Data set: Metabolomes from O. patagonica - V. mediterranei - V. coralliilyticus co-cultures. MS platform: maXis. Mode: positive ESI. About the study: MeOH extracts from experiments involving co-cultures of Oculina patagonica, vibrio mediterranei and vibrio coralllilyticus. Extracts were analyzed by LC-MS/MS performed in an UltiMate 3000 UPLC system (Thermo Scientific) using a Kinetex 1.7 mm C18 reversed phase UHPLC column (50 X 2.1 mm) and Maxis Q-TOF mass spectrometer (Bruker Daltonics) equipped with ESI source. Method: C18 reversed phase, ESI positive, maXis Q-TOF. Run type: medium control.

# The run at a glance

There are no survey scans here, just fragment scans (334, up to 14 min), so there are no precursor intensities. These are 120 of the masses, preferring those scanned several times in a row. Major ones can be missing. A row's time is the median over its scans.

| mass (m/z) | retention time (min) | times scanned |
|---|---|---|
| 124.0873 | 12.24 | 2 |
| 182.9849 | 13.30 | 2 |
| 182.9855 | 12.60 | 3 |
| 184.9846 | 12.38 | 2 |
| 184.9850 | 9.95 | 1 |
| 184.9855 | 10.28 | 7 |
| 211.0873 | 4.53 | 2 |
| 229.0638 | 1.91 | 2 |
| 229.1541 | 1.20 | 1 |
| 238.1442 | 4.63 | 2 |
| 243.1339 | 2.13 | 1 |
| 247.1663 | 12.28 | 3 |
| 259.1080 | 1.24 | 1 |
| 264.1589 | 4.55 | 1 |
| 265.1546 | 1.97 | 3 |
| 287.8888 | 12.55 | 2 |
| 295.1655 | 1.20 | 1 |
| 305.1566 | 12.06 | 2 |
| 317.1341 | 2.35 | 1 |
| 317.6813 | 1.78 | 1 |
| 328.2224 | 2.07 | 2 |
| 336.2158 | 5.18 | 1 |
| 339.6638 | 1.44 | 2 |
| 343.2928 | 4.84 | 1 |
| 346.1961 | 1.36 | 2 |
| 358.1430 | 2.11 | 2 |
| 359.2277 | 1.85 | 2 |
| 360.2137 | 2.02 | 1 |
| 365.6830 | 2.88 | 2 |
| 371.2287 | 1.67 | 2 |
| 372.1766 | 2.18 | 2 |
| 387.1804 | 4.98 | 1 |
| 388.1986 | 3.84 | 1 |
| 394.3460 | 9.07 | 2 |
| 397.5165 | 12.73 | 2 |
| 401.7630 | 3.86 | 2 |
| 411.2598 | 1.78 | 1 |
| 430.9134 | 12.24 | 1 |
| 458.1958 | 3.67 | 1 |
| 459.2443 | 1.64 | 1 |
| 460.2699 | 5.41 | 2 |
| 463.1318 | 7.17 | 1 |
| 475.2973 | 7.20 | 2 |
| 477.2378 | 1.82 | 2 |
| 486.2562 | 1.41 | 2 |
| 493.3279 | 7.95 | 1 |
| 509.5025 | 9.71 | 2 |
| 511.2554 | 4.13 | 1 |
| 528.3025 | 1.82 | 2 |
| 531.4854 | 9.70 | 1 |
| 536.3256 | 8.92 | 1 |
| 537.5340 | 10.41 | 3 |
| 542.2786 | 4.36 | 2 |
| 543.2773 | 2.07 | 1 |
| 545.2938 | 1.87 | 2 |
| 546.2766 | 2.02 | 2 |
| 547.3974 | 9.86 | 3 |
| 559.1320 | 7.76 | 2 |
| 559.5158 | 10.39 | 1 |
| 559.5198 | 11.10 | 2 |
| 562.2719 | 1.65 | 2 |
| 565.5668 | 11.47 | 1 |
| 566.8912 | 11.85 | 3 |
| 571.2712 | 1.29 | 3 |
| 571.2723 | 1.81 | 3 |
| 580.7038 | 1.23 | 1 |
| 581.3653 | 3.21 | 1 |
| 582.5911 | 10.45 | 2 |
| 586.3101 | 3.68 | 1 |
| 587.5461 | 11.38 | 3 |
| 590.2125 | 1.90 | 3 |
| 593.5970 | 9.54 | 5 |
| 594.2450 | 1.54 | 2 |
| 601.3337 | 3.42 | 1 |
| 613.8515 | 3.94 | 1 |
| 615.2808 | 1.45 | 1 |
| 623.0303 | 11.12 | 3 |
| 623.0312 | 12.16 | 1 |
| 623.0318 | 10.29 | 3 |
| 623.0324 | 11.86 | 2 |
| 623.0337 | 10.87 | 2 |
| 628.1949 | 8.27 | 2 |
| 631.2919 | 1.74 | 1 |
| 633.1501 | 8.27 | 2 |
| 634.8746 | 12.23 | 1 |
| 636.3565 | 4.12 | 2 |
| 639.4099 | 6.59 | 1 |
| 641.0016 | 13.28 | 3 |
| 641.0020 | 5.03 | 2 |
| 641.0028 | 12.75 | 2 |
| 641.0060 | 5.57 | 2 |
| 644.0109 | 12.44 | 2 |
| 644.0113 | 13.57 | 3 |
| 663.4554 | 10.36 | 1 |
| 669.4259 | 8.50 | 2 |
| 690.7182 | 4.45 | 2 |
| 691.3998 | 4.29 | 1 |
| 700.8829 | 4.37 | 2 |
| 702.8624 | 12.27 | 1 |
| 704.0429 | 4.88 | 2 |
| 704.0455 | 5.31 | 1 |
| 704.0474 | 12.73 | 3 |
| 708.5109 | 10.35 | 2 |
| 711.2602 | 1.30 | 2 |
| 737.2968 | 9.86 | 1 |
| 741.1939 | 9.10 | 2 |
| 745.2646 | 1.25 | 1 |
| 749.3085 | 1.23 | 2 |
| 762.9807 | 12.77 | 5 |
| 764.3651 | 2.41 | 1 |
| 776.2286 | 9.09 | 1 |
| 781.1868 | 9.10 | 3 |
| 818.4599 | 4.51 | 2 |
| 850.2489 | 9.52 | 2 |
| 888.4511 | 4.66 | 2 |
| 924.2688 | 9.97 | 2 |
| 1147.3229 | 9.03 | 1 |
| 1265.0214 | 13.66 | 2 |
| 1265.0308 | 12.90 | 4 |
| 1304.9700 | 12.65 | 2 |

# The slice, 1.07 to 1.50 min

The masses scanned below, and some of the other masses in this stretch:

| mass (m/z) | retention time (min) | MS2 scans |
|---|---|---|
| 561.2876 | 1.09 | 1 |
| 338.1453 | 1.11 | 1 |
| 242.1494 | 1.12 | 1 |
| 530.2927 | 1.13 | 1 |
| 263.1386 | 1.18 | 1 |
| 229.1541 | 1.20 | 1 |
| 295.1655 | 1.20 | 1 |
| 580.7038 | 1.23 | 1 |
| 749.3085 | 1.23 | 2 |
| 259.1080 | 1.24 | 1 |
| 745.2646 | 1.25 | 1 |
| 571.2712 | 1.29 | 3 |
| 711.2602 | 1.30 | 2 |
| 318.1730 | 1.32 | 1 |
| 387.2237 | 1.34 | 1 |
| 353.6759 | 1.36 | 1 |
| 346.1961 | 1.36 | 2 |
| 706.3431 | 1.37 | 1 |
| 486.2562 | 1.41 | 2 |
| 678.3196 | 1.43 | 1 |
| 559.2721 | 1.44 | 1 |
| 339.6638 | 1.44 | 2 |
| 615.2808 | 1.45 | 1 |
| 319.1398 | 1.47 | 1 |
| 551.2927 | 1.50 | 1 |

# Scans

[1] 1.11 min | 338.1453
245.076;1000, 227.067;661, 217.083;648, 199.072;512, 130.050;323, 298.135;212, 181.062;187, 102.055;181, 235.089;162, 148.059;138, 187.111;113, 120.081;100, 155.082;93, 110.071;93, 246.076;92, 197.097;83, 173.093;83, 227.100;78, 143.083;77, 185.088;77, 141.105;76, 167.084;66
Fragments with one fitting formula: 130.050 C5H8NO3+, 120.081 C8H10N+, 102.055 C4H8NO2+.

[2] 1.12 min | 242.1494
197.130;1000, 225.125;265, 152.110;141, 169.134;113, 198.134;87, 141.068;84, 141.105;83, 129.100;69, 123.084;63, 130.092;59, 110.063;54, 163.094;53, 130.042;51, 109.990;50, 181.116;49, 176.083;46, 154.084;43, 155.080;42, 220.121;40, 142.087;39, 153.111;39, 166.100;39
C11H20N3O3+; most likely C11H19N3O3 as [M+H]+. No structure assigned. Estimated probability 0.81. Likely class: Carboxylic acids and derivatives.
Annotated peaks:
  155.080: C7H11N2O2+ (C4H9NO lost)
  169.134: C9H17N2O+ (C2H3NO2 lost)
  197.130: C10H17N2O2+ (CH3NO lost)
  225.125: C11H17N2O3+ (NH3 lost)

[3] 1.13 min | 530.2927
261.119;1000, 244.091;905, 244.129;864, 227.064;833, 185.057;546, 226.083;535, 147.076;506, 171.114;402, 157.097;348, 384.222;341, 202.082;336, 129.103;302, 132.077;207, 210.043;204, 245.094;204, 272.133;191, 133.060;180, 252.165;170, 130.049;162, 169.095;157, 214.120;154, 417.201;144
Fragments with one fitting formula: 147.076 C5H11N2O3+.

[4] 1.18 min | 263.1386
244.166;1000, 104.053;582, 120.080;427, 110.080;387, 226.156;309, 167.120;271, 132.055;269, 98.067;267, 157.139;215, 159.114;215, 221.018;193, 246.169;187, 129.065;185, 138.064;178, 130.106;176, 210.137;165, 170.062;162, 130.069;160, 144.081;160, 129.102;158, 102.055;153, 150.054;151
Fragments with one fitting formula: 144.081 C10H10N+, 102.055 C4H8NO2+.

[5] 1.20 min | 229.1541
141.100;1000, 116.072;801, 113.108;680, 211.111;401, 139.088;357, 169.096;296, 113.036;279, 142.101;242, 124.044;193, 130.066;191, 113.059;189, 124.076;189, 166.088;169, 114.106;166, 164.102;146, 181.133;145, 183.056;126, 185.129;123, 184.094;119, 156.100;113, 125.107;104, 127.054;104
Tentative composition C11H21N2O3+. A better scan would help confirm this. Some main peaks are unassigned, so the spectrum may be mixed.

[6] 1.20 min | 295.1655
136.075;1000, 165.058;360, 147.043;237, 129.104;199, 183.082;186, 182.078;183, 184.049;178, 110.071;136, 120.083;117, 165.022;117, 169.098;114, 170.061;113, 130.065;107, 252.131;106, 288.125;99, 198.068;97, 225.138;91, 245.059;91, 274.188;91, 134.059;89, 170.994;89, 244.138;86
Tentative composition C15H23N2O4+. Estimated probability 0.58. Likely class: Carboxylic acids and derivatives.
Annotated peaks:
  129.104: C6H13N2O+
  130.065: C9H8N+
  136.075: C8H10NO+
  147.043: C9H7O2+
  169.098: C8H13N2O2+

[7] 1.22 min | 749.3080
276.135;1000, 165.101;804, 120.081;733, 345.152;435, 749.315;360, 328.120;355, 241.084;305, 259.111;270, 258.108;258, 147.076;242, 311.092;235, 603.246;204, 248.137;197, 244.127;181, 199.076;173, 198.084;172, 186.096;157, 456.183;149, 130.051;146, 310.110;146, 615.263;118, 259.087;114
Tentative composition C32H45N8O13+. Estimated probability 0.59.
Annotated peaks:
  120.081: C8H10N+
  130.051: C5H8NO3+
  147.076: C5H11N2O3+
  199.076: C13H11O2+
  244.127: C5H18N5O6+
  248.137: C8H18N5O4+
  276.135: C14H18N3O3+
  749.315: precursor
Candidates for C32H44N8O13 [M+H]+, with the chance of each:
  12% C=C(NC(=O)C(CCC(N)=O)NC(=O)C(N)Cc1ccccc1)C(=O)NC(CCC(=O)O)C(=O)NC(CCC(=O)O)C(=O)NC(CCC(N)=O)C(=O)O (in silico)
  88% not listed

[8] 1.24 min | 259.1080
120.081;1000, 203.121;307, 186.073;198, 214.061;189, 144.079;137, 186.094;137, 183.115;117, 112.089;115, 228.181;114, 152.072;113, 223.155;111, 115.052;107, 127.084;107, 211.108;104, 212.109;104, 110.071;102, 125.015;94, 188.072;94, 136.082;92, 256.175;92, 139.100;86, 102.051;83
Tentative composition C14H15N2O3+. This ion alone may not settle the call.

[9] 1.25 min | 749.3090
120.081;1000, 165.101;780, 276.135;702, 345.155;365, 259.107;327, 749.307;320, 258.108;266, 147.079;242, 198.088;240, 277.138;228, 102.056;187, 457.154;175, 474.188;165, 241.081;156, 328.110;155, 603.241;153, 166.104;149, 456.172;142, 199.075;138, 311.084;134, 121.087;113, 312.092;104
Tentative composition C32H45N8O13+. Estimated probability 0.59.
Annotated peaks:
  102.056: C4H8NO2+
  120.081: C8H10N+
  198.088: C8H12N3O3+
  199.075: C13H11O2+
  258.108: C10H16N3O5+
  276.135: C14H18N3O3+
  749.307: precursor
Candidates for C32H44N8O13 [M+H]+, with the chance of each:
  12% C=C(NC(=O)C(CCC(N)=O)NC(=O)C(N)Cc1ccccc1)C(=O)NC(CCC(=O)O)C(=O)NC(CCC(=O)O)C(=O)NC(CCC(N)=O)C(=O)O (in silico)
  88% not listed

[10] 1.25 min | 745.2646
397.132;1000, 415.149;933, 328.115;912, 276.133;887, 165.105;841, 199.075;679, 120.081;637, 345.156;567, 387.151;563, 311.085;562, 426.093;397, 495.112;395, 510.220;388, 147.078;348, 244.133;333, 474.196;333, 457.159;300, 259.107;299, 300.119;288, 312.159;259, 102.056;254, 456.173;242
Fragments with one fitting formula: 120.081 C8H10N+, 102.056 C4H8NO2+.

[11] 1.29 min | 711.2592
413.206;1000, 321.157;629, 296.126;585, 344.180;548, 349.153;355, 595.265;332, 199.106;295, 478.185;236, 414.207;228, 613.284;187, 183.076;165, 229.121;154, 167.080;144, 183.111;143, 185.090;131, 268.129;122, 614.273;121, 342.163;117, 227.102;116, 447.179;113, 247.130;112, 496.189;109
Losses from the precursor: H3PO4 to 613.284.

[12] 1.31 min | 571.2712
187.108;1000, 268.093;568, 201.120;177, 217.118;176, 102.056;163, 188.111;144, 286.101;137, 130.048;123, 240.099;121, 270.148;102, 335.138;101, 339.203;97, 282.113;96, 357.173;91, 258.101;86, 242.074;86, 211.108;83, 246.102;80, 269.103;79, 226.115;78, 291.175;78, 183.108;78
Fragments with one fitting formula: 102.056 C4H8NO2+.

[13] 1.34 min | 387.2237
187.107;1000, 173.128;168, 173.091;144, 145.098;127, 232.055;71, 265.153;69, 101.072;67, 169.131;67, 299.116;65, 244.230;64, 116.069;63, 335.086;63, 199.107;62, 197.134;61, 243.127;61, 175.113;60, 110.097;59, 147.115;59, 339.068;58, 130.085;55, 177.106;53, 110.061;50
Fragments with one fitting formula: 110.097 C7H12N+, 110.061 C6H8NO+, 101.072 C4H9N2O+.

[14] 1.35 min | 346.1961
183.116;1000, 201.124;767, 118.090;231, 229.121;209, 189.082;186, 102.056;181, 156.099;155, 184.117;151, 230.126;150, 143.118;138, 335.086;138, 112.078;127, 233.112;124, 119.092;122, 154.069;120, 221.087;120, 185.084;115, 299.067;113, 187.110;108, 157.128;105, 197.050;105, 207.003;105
Tentative composition C15H28N3O6+. Estimated probability 0.60.
Annotated peaks:
  102.056: C4H8NO2+
  143.118: C7H15N2O+
  183.116: C14H15+
  201.124: C9H17N2O3+
  233.112: C9H17N2O5+
Candidates for C15H27N3O6 [M+H]+, with the chance of each:
  9% Leu-Asp-Val, CC(C)CC(N)C(=O)NC(CC(=O)O)C(=O)NC(C(=O)O)C(C)C
  6% Glu-Val-Val, CC(C)C(NC(=O)C(NC(=O)C(N)CCC(=O)O)C(C)C)C(=O)O
  4% Asp-Ile-Val, CCC(C)C(NC(=O)C(N)CC(=O)O)C(=O)NC(C(=O)O)C(C)C
  81% not listed

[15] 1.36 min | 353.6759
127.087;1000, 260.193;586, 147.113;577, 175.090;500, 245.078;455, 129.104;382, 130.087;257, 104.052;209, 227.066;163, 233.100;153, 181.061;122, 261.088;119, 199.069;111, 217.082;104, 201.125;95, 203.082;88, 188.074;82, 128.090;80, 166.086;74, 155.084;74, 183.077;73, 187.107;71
Fragments with one fitting formula: 127.087 C6H11N2O+.

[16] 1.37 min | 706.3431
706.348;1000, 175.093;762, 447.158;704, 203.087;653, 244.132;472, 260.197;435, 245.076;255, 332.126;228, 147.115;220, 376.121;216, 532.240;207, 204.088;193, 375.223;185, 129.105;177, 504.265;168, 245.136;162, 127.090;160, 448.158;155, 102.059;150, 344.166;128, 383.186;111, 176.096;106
C29H52N7O11S+; most likely C29H51N7O11S as [M+H]+. No structure assigned. Estimated probability 0.89.
Annotated peaks:
  260.197: C12H26N3O3+
  706.348: precursor

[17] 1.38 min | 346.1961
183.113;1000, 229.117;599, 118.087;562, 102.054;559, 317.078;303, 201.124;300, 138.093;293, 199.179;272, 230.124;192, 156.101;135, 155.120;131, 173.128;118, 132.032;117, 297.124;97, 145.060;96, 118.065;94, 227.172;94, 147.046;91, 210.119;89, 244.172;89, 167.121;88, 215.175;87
Tentative composition C15H28N3O6+. Estimated probability 0.58.
Annotated peaks:
  102.054: C4H8NO2+
  118.065: C8H8N+
  118.087: C5H12NO2+
  138.093: C8H12NO+
  145.060: C5H9N2O3+
  156.101: C8H14NO2+
  173.128: C8H17N2O2+
  183.113: C9H15N2O2+
  199.179: C11H23N2O+
  201.124: C9H17N2O3+
  215.175: C11H23N2O2+
  229.117: C10H17N2O4+
Candidates for C15H27N3O6 [M+H]+, with the chance of each:
  15% Glu-Val-Val, CC(C)C(NC(=O)C(NC(=O)C(N)CCC(=O)O)C(C)C)C(=O)O
  4% Asp-Ile-Val, CCC(C)C(NC(=O)C(N)CC(=O)O)C(=O)NC(C(=O)O)C(C)C
  4% Leu-Asp-Val, CC(C)CC(N)C(=O)NC(CC(=O)O)C(=O)NC(C(=O)O)C(C)C
  77% not listed

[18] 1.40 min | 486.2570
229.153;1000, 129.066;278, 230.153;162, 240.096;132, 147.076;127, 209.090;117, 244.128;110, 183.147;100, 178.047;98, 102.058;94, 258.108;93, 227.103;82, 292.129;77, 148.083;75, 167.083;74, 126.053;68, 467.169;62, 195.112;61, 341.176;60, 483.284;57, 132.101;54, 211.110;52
C21H36N5O8+; most likely C21H35N5O8 as [M+H]+. No structure assigned. Estimated probability 0.92.
Annotated peaks:
  129.066: C5H9N2O2+
  147.076: C5H11N2O3+
  195.112: C10H15N2O2+
  227.103: C10H15N2O4+
  244.128: C10H18N3O4+
  258.108: C10H16N3O5+
  292.129: C14H18N3O4+

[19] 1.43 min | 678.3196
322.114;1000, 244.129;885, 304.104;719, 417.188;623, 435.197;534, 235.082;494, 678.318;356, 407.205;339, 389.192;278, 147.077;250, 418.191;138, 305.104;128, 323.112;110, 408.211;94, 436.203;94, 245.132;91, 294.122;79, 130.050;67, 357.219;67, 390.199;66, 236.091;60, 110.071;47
Tentative composition C29H44N9O10+. Estimated probability 0.61.
Annotated peaks:
  110.071: C5H8N3+
  130.050: C5H8NO3+
  147.077: C5H11N2O3+
  678.318: precursor

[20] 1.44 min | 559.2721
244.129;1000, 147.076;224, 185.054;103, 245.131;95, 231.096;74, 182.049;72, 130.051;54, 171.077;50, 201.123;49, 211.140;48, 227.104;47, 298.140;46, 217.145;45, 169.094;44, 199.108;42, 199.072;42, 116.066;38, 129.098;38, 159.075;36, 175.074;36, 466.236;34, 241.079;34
Fragments with one fitting formula: 147.076 C5H11N2O3+, 130.051 C5H8NO3+.

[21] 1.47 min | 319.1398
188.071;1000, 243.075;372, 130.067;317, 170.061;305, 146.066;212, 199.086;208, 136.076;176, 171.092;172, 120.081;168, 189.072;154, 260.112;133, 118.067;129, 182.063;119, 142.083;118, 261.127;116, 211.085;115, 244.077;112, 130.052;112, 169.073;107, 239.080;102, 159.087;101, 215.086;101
Tentative composition C15H19N4O4+. Estimated probability 0.58.
Annotated peaks:
  120.081: C8H10N+
  136.076: C8H10NO+
  159.087: C5H11N4O2+
  169.073: C6H9N4O2+
  170.061: C11H8NO+
  171.092: C11H11N2+
  188.071: C11H10NO2+
  199.086: C12H11N2O+
  239.080: C14H11N2O2+
  243.075: C13H11N2O3+ (C2H8N2O lost)
Candidates for C15H18N4O4 [M+H]+, with the chance of each:
  19% Asn-Trp, NC(=O)CC(N)C(=O)NC(Cc1c[nH]c2ccccc12)C(=O)O
  7% NCC(=O)NCC(=O)NC(Cc1c[nH]c2ccccc12)C(=O)O
  6% NCC(=O)NC(Cc1c[nH]c2ccccc12)C(=O)NCC(=O)O
  3% O=NCNCCC(=O)NC(Cc1c[nH]c2ccccc12)C(=O)O (in silico)
  65% not listed

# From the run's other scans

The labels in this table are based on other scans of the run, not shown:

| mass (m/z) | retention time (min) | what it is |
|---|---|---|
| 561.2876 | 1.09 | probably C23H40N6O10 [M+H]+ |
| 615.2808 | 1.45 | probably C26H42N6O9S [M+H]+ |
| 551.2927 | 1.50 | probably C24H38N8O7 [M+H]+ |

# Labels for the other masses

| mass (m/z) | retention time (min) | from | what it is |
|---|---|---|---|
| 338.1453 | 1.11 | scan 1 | unknown |
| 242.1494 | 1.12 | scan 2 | probably C11H19N3O3 [M+H]+ |
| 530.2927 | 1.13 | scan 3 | unknown |
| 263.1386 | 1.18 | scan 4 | unknown |
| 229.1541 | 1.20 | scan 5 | tentatively C11H21N2O3+ (the spectrum may be mixed) |
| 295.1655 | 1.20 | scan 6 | tentatively C15H23N2O4+ |
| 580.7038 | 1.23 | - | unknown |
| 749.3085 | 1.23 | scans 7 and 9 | tentatively C32H45N8O13+ |
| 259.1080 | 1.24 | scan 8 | tentatively C14H15N2O3+ |
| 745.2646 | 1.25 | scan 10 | unknown |
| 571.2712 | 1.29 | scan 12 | unknown |
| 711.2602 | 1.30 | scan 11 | unknown |
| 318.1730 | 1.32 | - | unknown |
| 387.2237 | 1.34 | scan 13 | unknown |
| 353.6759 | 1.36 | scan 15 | unknown |
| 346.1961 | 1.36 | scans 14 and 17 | tentatively C15H28N3O6+ |
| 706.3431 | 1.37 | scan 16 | probably C29H51N7O11S [M+H]+ |
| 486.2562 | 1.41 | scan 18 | probably C21H35N5O8 [M+H]+ |
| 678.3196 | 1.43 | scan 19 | tentatively C29H44N9O10+ |
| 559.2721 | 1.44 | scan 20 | unknown |
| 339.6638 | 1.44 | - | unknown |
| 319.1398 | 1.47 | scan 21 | tentatively C15H19N4O4+ |